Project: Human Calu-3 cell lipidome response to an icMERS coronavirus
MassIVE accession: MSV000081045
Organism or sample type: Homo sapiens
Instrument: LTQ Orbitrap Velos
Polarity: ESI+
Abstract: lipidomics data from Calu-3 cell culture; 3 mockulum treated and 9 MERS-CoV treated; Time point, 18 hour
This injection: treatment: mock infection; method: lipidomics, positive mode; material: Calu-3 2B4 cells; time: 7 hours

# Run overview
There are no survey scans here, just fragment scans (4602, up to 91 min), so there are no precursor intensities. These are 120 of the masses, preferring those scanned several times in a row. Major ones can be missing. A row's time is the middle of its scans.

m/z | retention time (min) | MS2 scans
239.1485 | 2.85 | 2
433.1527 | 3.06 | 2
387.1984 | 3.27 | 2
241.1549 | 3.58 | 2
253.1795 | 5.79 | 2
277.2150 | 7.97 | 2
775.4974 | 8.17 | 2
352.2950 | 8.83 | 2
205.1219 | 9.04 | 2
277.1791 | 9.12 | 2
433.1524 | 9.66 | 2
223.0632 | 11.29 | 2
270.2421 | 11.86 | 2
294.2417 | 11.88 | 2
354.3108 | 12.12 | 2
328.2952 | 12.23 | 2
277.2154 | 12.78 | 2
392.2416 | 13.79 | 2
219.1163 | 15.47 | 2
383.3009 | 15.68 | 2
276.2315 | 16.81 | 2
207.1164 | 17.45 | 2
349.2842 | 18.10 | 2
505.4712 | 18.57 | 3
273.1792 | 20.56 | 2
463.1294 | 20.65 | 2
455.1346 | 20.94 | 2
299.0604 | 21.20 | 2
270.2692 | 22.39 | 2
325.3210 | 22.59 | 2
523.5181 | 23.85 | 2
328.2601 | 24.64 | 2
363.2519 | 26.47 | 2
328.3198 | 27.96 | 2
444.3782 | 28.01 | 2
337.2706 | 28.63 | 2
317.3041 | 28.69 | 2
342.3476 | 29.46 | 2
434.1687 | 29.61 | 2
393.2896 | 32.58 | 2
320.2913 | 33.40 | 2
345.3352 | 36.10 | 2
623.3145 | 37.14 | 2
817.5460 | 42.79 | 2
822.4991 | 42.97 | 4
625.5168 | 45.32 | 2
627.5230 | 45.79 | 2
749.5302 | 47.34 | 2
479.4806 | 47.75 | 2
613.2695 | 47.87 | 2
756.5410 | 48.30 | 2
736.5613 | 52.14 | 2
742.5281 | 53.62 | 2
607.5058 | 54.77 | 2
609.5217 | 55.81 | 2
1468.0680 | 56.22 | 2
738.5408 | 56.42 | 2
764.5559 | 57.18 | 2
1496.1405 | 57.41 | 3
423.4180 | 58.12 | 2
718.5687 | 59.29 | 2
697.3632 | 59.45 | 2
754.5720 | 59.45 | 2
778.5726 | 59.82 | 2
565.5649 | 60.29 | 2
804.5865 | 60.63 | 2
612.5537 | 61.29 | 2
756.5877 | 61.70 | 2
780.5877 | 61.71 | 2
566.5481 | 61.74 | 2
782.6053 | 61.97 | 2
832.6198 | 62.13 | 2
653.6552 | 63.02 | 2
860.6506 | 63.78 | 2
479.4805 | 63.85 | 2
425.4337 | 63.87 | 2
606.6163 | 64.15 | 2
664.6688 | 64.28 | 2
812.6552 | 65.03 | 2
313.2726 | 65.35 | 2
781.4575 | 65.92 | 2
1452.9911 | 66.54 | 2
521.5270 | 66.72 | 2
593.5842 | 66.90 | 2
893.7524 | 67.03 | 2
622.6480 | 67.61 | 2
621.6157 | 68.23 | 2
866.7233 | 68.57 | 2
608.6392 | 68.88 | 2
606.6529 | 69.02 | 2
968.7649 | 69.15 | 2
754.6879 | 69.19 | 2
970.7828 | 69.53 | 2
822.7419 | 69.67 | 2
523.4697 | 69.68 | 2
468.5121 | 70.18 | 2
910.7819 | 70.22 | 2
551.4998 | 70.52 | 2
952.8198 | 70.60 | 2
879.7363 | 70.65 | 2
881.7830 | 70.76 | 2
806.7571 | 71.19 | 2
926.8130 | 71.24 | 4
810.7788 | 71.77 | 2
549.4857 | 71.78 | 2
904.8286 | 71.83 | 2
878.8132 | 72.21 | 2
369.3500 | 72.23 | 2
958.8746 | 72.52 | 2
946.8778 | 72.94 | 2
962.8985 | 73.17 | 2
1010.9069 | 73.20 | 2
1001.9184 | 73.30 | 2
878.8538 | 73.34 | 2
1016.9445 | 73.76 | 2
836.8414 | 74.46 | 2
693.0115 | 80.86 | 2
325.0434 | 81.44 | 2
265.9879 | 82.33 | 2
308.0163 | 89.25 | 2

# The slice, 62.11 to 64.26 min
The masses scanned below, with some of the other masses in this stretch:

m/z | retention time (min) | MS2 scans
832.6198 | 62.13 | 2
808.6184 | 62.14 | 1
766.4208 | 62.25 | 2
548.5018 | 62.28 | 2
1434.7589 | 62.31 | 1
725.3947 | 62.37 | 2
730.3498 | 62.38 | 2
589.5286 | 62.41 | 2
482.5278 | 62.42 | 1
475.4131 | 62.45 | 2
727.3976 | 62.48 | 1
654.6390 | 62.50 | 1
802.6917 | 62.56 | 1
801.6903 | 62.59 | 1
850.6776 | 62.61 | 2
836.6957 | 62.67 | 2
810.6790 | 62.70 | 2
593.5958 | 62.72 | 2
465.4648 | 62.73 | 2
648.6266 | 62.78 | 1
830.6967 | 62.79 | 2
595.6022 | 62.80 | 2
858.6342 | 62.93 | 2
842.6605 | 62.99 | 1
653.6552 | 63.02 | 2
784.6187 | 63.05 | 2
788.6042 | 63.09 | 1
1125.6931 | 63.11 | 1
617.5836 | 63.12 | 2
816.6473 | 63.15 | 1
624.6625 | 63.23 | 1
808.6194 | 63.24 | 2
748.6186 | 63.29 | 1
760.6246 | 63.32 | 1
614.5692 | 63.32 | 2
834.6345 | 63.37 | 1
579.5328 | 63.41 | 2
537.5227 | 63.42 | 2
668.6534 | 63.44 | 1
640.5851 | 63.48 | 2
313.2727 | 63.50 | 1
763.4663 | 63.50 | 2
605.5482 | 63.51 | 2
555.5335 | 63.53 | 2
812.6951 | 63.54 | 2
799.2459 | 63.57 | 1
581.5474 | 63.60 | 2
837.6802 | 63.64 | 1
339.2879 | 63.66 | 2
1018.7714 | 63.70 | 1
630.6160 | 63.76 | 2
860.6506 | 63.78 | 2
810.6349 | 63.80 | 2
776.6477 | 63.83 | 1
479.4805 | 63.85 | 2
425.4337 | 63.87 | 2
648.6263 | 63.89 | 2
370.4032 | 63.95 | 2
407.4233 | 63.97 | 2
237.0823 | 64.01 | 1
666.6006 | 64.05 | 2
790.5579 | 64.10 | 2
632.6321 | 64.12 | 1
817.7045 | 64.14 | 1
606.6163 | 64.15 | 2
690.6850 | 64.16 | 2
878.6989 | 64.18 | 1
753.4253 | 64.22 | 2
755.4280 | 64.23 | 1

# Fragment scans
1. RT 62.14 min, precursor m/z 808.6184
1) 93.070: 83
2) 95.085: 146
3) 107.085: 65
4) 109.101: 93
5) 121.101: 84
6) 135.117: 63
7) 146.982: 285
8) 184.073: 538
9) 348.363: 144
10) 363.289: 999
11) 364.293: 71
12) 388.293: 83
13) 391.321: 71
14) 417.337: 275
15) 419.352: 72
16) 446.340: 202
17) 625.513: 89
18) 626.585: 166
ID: Ion formula C47H87NO7P+; adduct and structure open. Confidence 0.98. Class: Glycerophospholipids.
Peak formulas, by exact mass: 446.340 C24H49NO4P+ | 419.352 C27H47O3+ | 417.337 C27H45O3+ | 391.321 C25H43O3+ | 363.289 C23H39O3+ | 348.363 C24H46N+ | 184.073 C5H15NO4P+ | 135.117 C10H15+ | 121.101 C9H13+ | 109.101 C8H13+ | 107.085 C8H11+ | 95.085 C7H11+ | 93.070 C7H9+

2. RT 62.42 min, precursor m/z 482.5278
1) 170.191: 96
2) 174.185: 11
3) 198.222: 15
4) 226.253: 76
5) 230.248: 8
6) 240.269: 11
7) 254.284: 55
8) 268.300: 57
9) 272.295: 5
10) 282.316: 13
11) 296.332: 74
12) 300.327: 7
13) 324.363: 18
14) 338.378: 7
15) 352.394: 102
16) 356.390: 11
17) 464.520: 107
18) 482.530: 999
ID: Likely formula C32H67NO ([M+H]+, ion C32H68NO+). Confidence 0.95. Class: Organonitrogen compounds.
Ranked candidates for C32H67NO [M+H]+: 7% CCCCCCCCCCCCCCCCCC[NH+]([O-])CCCCCCCCCCCCCC (in silico) | 6% N,N-dihexadecylhydroxylamine, CCCCCCCCCCCCCCCCN(O)CCCCCCCCCCCCCCCC | 87% none of these
Peak formulas, by exact mass: 482.530 precursor | 464.520 C32H66N+ loss of H2O | 356.390 C23H50NO+ | 352.394 C24H50N+ | 338.378 C23H48N+ | 324.363 C22H46N+ | 300.327 C19H42NO+ | 296.332 C20H42N+ | 282.316 C19H40N+ | 272.295 C17H38NO+ | 268.300 C18H38N+ | 254.284 C17H36N+ | 240.269 C16H34N+ | 230.248 C14H32NO+ | 226.253 C15H32N+ | 198.222 C13H28N+ | 174.185 C10H24NO+ | 170.191 C11H24N+

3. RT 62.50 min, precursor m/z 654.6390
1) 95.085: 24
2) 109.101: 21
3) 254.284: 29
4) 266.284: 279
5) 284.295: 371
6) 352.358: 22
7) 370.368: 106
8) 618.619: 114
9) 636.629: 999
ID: Likely formula C41H83NO4 ([M+H]+, ion C41H84NO4+). Confidence 1.00. Class: Sphingolipids.
Peak formulas, by exact mass: 636.629 C41H82NO3+ loss of H2O | 618.619 C41H80NO2+ loss of 2 H2O | 370.368 C23H48NO2+ | 284.295 C18H38NO+ | 266.284 C18H36N+

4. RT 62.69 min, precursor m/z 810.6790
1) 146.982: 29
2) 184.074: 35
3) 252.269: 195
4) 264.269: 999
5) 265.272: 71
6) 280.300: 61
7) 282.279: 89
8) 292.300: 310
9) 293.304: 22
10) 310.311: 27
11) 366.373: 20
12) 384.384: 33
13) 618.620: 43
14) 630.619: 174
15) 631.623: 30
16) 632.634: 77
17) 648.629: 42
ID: Lipid: HexCer 42:2;O2 (C48H91NO8, [M+H]+). Sum composition; the individual chains are not resolved.
Peak formulas, by exact mass: 648.629 C42H82NO3+ | 632.634 C42H82NO2+ | 630.619 C42H80NO2+ | 618.620 C41H80NO2+ | 292.300 C20H38N+ | 282.279 C18H36NO+ | 280.300 C19H38N+ | 264.269 C18H34N+ | 252.269 C17H34N+

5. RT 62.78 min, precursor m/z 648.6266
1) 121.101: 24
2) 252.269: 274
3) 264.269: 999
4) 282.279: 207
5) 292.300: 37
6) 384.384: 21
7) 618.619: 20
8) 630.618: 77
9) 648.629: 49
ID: The fragments point to ceramide: Cer 18:1;O2/24:1, C42H81NO3, [M+H]+. Double-bond positions are not determined.
Peak formulas, by exact mass: 648.629 precursor | 630.618 C42H80NO2+ loss of H2O | 282.279 C18H36NO+ | 264.269 C18H34N+ | 252.269 C17H34N+

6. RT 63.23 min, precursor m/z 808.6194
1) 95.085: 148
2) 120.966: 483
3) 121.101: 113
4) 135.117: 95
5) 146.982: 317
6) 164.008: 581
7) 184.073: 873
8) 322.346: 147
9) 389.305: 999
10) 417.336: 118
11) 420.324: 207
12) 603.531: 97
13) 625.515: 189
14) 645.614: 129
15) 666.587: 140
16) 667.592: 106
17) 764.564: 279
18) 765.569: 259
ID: Ion formula C47H87NO7P+; adduct and structure open. Confidence 0.98. Class: Glycerophospholipids.
Peak formulas, by exact mass: 765.569 C44H80NO7P+• | 625.515 C34H74O7P+ | 420.324 C22H47NO4P+ | 417.336 C27H45O3+ | 389.305 C25H41O3+ | 322.346 C22H44N+ | 184.073 C5H15NO4P+ | 135.117 C10H15+ | 121.101 C9H13+ | 95.085 C7H11+

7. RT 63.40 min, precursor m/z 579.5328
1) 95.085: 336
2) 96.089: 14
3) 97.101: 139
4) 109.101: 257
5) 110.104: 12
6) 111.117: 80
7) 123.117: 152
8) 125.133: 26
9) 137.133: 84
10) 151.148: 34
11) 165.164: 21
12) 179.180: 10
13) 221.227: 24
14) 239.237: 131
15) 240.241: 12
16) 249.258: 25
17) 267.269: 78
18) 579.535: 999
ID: Ion formula C37H71O4+; adduct and structure open. Confidence 1.00. Class: Glycerolipids.
Peak formulas, by exact mass: 579.535 precursor | 267.269 C18H35O+ | 249.258 C18H33+ | 239.237 C16H31O+ | 221.227 C16H29+ | 165.164 C12H21+ | 151.148 C11H19+ | 137.133 C10H17+ | 125.133 C9H17+ | 123.117 C9H15+ | 111.117 C8H15+ | 109.101 C8H13+ | 97.101 C7H13+ | 95.085 C7H11+

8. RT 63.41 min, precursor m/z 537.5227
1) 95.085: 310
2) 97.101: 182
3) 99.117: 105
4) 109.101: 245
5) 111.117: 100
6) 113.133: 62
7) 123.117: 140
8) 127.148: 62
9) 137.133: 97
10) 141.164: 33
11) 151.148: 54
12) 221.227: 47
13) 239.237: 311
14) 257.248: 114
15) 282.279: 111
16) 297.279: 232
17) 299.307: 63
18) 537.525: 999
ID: Tentative composition C35H69O3+. Another ion of the same compound would help confirm this. Confidence 0.68.
Peak formulas, by exact mass: 537.525 precursor | 297.279 C19H37O2+ | 257.248 C16H33O2+ | 239.237 C16H31O+ | 221.227 C16H29+ | 151.148 C11H19+ | 141.164 C10H21+ | 137.133 C10H17+ | 127.148 C9H19+ | 123.117 C9H15+ | 113.133 C8H17+ | 111.117 C8H15+ | 109.101 C8H13+ | 99.117 C7H15+ | 97.101 C7H13+ | 95.085 C7H11+

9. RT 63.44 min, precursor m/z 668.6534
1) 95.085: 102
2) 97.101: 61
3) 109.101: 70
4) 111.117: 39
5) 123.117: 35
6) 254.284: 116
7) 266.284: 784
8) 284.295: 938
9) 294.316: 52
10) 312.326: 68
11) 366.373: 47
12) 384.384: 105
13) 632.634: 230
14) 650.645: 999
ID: Likely formula C42H85NO4 ([M+H]+, ion C42H86NO4+). Confidence 0.99. Class: Sphingolipids.
Peak formulas, by exact mass: 650.645 C42H84NO3+ loss of H2O | 632.634 C42H82NO2+ loss of 2 H2O | 384.384 C24H50NO2+ | 366.373 C24H48NO+ | 312.326 C20H42NO+ | 294.316 C20H40N+ | 284.295 C18H38NO+ | 266.284 C18H36N+ | 254.284 C17H36N+ | 109.101 C8H13+ | 97.101 C7H13+ | 95.085 C7H11+

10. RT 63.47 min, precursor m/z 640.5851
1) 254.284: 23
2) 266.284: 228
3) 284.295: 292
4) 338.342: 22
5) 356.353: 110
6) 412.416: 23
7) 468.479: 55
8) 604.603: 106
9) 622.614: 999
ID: Ion formula C39H78NO5+; adduct and structure open. Much of the strong signal is not assigned to this ion.

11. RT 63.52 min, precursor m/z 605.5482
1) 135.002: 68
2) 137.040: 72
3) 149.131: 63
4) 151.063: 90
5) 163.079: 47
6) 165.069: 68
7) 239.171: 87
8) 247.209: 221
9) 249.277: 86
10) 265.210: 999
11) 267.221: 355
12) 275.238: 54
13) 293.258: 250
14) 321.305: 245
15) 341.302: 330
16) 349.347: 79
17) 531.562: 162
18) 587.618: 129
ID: Tentative composition C39H73O4+.

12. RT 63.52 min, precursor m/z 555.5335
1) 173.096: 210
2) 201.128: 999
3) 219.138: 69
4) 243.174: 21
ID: Tentative composition C35H71O4+. A better scan would help confirm this.

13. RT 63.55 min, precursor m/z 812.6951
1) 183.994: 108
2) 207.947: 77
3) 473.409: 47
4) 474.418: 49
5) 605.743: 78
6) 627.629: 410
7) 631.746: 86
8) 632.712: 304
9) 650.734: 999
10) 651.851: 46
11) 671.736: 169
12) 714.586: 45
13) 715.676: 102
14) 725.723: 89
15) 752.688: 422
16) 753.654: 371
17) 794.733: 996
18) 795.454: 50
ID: Ion formula C48H94NO8+; adduct and structure open. A better scan would help confirm this.

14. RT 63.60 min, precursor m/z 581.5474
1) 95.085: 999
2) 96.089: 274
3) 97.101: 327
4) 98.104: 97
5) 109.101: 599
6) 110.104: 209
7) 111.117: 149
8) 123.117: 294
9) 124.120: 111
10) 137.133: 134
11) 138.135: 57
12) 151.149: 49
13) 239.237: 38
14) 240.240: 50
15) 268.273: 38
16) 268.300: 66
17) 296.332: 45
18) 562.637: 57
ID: Formula candidates: C37H73O4+ 0.73. Top candidate: [M+H]+ of C37H72O4. Under C37H73O4+: assigned product ions: 151.149 C11H19+, 137.133 C10H17+, 123.117 C9H15+, 111.117 C8H15+, 109.101 C8H13+, 97.101 C7H13+, 95.085 C7H11+.

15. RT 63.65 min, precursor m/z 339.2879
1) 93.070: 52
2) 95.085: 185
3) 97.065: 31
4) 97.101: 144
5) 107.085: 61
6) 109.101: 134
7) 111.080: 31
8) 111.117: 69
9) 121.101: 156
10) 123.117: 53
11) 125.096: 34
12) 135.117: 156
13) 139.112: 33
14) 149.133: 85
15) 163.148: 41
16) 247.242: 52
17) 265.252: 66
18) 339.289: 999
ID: Likely formula C21H40O4 ([M+H-H2O]+, ion C21H39O3+). Confidence 0.84.
Peak formulas, by exact mass: 339.289 precursor | 265.252 C18H33O+ loss of C3H6O2 | 247.242 C18H31+ loss of C3H8O3 | 163.148 C12H19+ | 149.133 C11H17+ | 139.112 C9H15O+ | 135.117 C10H15+ | 125.096 C8H13O+ | 123.117 C9H15+ | 121.101 C9H13+ | 111.117 C8H15+ | 111.080 C7H11O+ | 109.101 C8H13+ | 107.085 C8H11+ | 97.101 C7H13+ | 97.065 C6H9O+ | 95.085 C7H11+ | 93.070 C7H9+

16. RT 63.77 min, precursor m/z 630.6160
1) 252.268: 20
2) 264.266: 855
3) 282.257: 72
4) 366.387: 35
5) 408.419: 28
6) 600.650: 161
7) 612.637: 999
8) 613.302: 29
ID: Tentative composition C42H80NO2+. Much of the strong signal is not assigned to this ion.

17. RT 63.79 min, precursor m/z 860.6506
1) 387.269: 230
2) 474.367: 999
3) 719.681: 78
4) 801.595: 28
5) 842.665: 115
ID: Ion formula C51H91NO7P+; adduct and structure open. A better scan would help confirm this.

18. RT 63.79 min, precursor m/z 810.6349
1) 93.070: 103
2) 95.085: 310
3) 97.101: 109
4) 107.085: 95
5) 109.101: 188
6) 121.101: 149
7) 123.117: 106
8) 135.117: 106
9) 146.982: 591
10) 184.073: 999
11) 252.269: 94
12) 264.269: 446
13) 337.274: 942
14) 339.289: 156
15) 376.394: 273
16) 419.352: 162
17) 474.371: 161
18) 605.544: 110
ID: Tentative composition C47H89NO7P+. Confidence 0.59.
Peak formulas, by exact mass: 474.371 C26H53NO4P+ | 419.352 C27H47O3+ | 376.394 C26H50N+ | 339.289 C21H39O3+ | 337.274 C21H37O3+ | 264.269 C18H34N+ | 252.269 C17H34N+ | 184.073 C5H15NO4P+ | 135.117 C10H15+ | 123.117 C9H15+ | 121.101 C9H13+ | 109.101 C8H13+ | 107.085 C8H11+ | 97.101 C7H13+ | 95.085 C7H11+ | 93.070 C7H9+

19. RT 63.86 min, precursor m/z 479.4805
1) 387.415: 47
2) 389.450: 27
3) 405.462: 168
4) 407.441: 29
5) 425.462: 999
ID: Tentative composition C32H63O2+. A better scan would help confirm this. Much of the strong signal is not assigned to this ion.

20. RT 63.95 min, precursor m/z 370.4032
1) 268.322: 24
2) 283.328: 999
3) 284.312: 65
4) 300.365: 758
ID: Ion formula C24H52NO+; adduct and structure open. A better scan would help confirm this. Much of the strong signal is not assigned to this ion.

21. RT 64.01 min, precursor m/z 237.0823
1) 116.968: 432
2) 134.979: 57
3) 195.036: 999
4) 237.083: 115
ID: Likely inorganic or metal-containing ion. Confidence 0.93.

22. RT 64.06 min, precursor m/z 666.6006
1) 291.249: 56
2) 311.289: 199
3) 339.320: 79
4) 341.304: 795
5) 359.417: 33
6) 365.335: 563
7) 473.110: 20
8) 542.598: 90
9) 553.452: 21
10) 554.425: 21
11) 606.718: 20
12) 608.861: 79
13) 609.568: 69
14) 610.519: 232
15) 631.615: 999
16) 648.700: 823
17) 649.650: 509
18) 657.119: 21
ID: Tentative composition C41H80NO5+. Much of the strong signal is not assigned to this ion.

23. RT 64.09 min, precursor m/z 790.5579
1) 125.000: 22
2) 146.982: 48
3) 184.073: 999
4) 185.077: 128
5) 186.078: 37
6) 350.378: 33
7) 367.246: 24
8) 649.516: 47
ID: Likely formula C42H80NO10P ([M+H]+, ion C42H81NO10P+). Confidence 0.84. Class: Glycerophospholipids. A better scan would help confirm this.
Peak formulas, by exact mass: 649.516 C36H74O7P+ | 184.073 C5H15NO4P+

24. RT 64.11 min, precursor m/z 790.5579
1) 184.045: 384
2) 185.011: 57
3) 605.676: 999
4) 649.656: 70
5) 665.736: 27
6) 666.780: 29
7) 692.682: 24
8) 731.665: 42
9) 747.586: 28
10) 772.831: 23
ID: Ion formula C42H81NO10P+; adduct and structure open. A better scan would help confirm this.

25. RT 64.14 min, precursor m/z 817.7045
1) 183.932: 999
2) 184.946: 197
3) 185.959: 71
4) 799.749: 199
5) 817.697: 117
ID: Tentative composition C47H96N2O6P+. The selected precursor is its M+2 isotope peak.

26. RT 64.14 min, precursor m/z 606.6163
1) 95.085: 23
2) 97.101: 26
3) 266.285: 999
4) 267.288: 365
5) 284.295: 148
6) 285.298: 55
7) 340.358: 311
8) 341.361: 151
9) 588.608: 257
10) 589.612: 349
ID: Likely formula C40H79NO2 ([M+H]+, ion C40H80NO2+). Confidence 0.89.
Peak formulas, by exact mass: 588.608 C40H78NO+ loss of H2O | 340.358 C22H46NO+ | 284.295 C18H38NO+ | 266.285 C18H36N+

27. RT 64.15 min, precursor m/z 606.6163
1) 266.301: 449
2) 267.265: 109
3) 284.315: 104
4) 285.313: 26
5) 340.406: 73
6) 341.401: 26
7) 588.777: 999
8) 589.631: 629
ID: Ion formula C40H80NO2+; adduct and structure open. A better scan would help confirm this. Much of the strong signal is not assigned to this ion.

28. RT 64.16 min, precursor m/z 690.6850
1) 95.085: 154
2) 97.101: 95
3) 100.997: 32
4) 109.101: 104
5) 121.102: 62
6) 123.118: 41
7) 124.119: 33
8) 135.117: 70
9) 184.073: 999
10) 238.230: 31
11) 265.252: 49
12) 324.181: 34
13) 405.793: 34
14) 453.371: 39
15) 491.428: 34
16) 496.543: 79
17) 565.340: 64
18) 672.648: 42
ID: Fragments with one fitting formula: 135.117 C10H15+, 109.101 C8H13+, 97.101 C7H13+, 95.085 C7H11+.

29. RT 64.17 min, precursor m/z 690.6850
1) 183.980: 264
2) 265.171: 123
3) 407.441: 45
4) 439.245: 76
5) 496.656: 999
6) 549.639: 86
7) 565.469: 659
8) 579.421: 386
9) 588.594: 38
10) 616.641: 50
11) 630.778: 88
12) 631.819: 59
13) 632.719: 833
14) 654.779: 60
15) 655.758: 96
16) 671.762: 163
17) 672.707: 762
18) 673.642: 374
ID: Likely inorganic or metal-containing ion. Confidence 0.65.

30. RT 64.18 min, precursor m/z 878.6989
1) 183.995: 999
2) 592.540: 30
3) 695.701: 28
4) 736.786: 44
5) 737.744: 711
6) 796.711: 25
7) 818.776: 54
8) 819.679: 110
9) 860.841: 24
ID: Tentatively the lipid PC O-44:5 (C52H96NO7P, [M+H]+). Another ion of the same compound would help confirm this. Confidence 0.67.

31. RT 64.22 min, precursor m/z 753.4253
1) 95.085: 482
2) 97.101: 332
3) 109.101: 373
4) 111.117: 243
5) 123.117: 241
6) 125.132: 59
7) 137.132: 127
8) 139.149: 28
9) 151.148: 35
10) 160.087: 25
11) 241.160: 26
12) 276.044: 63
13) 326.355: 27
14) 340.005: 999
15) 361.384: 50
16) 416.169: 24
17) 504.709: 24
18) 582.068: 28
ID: Fragments with one fitting formula: 137.132 C10H17+, 125.132 C9H17+, 123.117 C9H15+, 111.117 C8H15+, 109.101 C8H13+, 97.101 C7H13+, 95.085 C7H11+.

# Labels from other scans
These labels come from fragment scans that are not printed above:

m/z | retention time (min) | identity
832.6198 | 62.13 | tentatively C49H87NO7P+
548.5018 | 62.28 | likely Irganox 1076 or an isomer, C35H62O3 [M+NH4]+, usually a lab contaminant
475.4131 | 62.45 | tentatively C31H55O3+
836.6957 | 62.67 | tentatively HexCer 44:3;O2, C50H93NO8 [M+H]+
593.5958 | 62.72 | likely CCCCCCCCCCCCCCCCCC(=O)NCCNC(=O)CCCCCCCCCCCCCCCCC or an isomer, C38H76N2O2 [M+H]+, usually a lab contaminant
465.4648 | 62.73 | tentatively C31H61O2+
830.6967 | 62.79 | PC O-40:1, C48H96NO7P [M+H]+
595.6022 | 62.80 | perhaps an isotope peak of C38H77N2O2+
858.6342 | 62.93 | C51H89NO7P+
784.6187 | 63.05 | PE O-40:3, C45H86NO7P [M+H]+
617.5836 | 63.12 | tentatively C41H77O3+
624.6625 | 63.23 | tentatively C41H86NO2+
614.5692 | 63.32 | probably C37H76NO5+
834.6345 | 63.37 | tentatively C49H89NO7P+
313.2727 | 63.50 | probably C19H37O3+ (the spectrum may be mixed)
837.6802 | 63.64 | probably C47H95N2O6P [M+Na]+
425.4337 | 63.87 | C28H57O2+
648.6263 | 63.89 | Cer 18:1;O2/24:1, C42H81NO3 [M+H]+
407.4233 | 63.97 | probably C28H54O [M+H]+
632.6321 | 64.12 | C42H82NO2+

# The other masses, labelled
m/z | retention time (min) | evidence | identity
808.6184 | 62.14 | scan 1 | C47H87NO7P+
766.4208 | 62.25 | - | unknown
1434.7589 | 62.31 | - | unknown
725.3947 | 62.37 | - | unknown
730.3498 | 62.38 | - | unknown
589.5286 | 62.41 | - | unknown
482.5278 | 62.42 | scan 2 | probably C32H67NO [M+H]+
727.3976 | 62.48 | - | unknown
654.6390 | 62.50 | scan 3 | probably C41H83NO4 [M+H]+
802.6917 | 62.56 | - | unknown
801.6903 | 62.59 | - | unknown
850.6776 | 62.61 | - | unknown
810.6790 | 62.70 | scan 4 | HexCer 42:2;O2, C48H91NO8 [M+H]+
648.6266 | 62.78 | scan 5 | Cer 18:1;O2/24:1, C42H81NO3 [M+H]+
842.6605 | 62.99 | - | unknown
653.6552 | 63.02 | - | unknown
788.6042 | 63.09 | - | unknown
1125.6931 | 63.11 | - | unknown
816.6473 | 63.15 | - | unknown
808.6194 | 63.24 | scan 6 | C47H87NO7P+
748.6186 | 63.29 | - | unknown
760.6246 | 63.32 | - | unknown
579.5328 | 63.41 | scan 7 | C37H71O4+
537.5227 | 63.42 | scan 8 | tentatively C35H69O3+
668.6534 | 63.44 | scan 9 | probably C42H85NO4 [M+H]+
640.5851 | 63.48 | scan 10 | probably C39H78NO5+ (the spectrum may be mixed)
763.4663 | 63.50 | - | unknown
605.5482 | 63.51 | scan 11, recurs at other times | tentatively C39H73O4+ (perhaps background, or a peak's tail)
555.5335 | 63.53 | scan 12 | tentatively C35H71O4+
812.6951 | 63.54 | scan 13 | probably C48H94NO8+
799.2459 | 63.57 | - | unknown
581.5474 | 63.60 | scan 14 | unknown
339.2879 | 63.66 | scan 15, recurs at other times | probably C21H40O4 [M+H-H2O]+ (perhaps background, or a peak's tail)
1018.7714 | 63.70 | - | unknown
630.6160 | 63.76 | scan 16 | tentatively C42H80NO2+ (the spectrum may be mixed)
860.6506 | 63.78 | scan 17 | probably C51H91NO7P+
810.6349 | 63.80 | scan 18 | tentatively C47H89NO7P+
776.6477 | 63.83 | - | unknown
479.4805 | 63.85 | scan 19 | tentatively C32H63O2+ (the spectrum may be mixed)
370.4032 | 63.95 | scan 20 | probably C24H52NO+ (the spectrum may be mixed)
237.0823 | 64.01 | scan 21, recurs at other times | probably an inorganic or metal-containing ion (perhaps background, or a peak's tail)
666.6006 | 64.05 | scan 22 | tentatively C41H80NO5+ (the spectrum may be mixed)
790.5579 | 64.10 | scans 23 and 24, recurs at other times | probably C42H80NO10P [M+H]+ (perhaps background, or a peak's tail)
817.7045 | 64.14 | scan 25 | perhaps an isotope peak of C47H96N2O6P+
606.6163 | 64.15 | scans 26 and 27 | probably C40H79NO2 [M+H]+
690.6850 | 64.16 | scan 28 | unknown
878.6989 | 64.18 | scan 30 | tentatively PC O-44:5, C52H96NO7P [M+H]+
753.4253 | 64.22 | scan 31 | unknown
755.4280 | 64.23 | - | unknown